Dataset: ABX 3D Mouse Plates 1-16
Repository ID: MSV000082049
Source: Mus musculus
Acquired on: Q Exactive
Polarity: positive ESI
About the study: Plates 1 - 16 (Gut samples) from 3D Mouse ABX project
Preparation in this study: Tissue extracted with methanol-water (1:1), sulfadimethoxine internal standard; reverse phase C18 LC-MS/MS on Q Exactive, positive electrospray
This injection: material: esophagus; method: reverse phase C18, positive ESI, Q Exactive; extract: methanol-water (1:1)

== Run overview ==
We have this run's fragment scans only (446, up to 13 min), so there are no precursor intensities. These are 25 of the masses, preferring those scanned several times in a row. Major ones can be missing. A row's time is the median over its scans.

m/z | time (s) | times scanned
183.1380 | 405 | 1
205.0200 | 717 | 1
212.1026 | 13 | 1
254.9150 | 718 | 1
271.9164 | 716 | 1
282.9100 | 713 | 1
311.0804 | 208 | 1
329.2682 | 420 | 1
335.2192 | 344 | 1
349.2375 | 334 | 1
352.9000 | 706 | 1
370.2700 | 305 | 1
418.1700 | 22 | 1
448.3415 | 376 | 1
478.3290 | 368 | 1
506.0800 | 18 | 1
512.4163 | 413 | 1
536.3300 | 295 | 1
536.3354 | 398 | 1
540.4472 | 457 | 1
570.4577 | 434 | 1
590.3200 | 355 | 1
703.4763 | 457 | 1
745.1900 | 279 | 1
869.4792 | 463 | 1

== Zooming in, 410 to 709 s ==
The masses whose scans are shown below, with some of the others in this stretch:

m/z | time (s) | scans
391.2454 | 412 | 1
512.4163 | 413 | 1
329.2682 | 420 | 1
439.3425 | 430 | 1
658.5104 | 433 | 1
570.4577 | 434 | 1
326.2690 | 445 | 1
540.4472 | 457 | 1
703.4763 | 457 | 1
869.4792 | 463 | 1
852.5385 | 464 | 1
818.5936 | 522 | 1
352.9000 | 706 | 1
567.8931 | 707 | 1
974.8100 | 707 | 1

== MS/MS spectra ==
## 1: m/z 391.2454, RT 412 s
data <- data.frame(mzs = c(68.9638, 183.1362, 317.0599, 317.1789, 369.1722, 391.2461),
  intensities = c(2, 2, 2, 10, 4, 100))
Ion formula probably C21H36NaO5+.

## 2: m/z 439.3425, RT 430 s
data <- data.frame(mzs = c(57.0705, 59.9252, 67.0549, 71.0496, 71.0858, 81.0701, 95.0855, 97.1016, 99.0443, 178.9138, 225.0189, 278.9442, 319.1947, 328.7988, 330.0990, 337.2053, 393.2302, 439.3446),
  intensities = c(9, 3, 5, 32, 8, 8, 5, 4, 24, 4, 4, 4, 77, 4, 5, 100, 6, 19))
Ion formula probably C26H47O5+. This scan alone may not settle the call. Some main peaks are unassigned, so the spectrum may be mixed.

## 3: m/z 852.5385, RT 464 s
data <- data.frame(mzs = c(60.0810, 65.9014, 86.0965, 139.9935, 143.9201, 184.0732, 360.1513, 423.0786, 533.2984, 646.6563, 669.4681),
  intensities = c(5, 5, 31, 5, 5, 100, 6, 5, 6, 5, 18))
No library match. No formula scored well. By mass alone: 86.0965 C5H12N+, 60.0810 C3H10N+.

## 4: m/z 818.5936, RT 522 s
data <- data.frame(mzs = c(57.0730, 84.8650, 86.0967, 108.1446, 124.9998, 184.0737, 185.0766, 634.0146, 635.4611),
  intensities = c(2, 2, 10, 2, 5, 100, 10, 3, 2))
Probably PC 36:2;O2, C44H84NO10P, as [M+H]+.
Peak assignments:
  86.0967 C5H12N+
  124.9998 C2H6O4P+
  184.0737 C5H15NO4P+

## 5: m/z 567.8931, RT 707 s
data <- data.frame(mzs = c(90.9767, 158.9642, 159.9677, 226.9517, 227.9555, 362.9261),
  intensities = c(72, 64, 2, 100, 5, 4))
Reads as inorganic or metal-containing ion.

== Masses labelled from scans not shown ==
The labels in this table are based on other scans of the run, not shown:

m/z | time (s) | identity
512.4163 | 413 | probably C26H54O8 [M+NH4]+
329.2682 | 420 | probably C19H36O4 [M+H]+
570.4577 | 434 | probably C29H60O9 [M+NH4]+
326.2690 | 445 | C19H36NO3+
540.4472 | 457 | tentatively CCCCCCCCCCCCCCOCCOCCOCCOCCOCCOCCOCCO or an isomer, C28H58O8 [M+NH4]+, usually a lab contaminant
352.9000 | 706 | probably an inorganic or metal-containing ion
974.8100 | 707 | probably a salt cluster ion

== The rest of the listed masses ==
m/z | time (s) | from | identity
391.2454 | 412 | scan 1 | tentatively C21H36NaO5+
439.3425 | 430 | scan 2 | tentatively C26H47O5+ (the spectrum may be mixed)
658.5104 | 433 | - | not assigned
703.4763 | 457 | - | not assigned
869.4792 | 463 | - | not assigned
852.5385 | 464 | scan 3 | not assigned
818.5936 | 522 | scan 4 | likely PC 36:2;O2, C44H84NO10P [M+H]+
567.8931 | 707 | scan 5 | probably an inorganic or metal-containing ion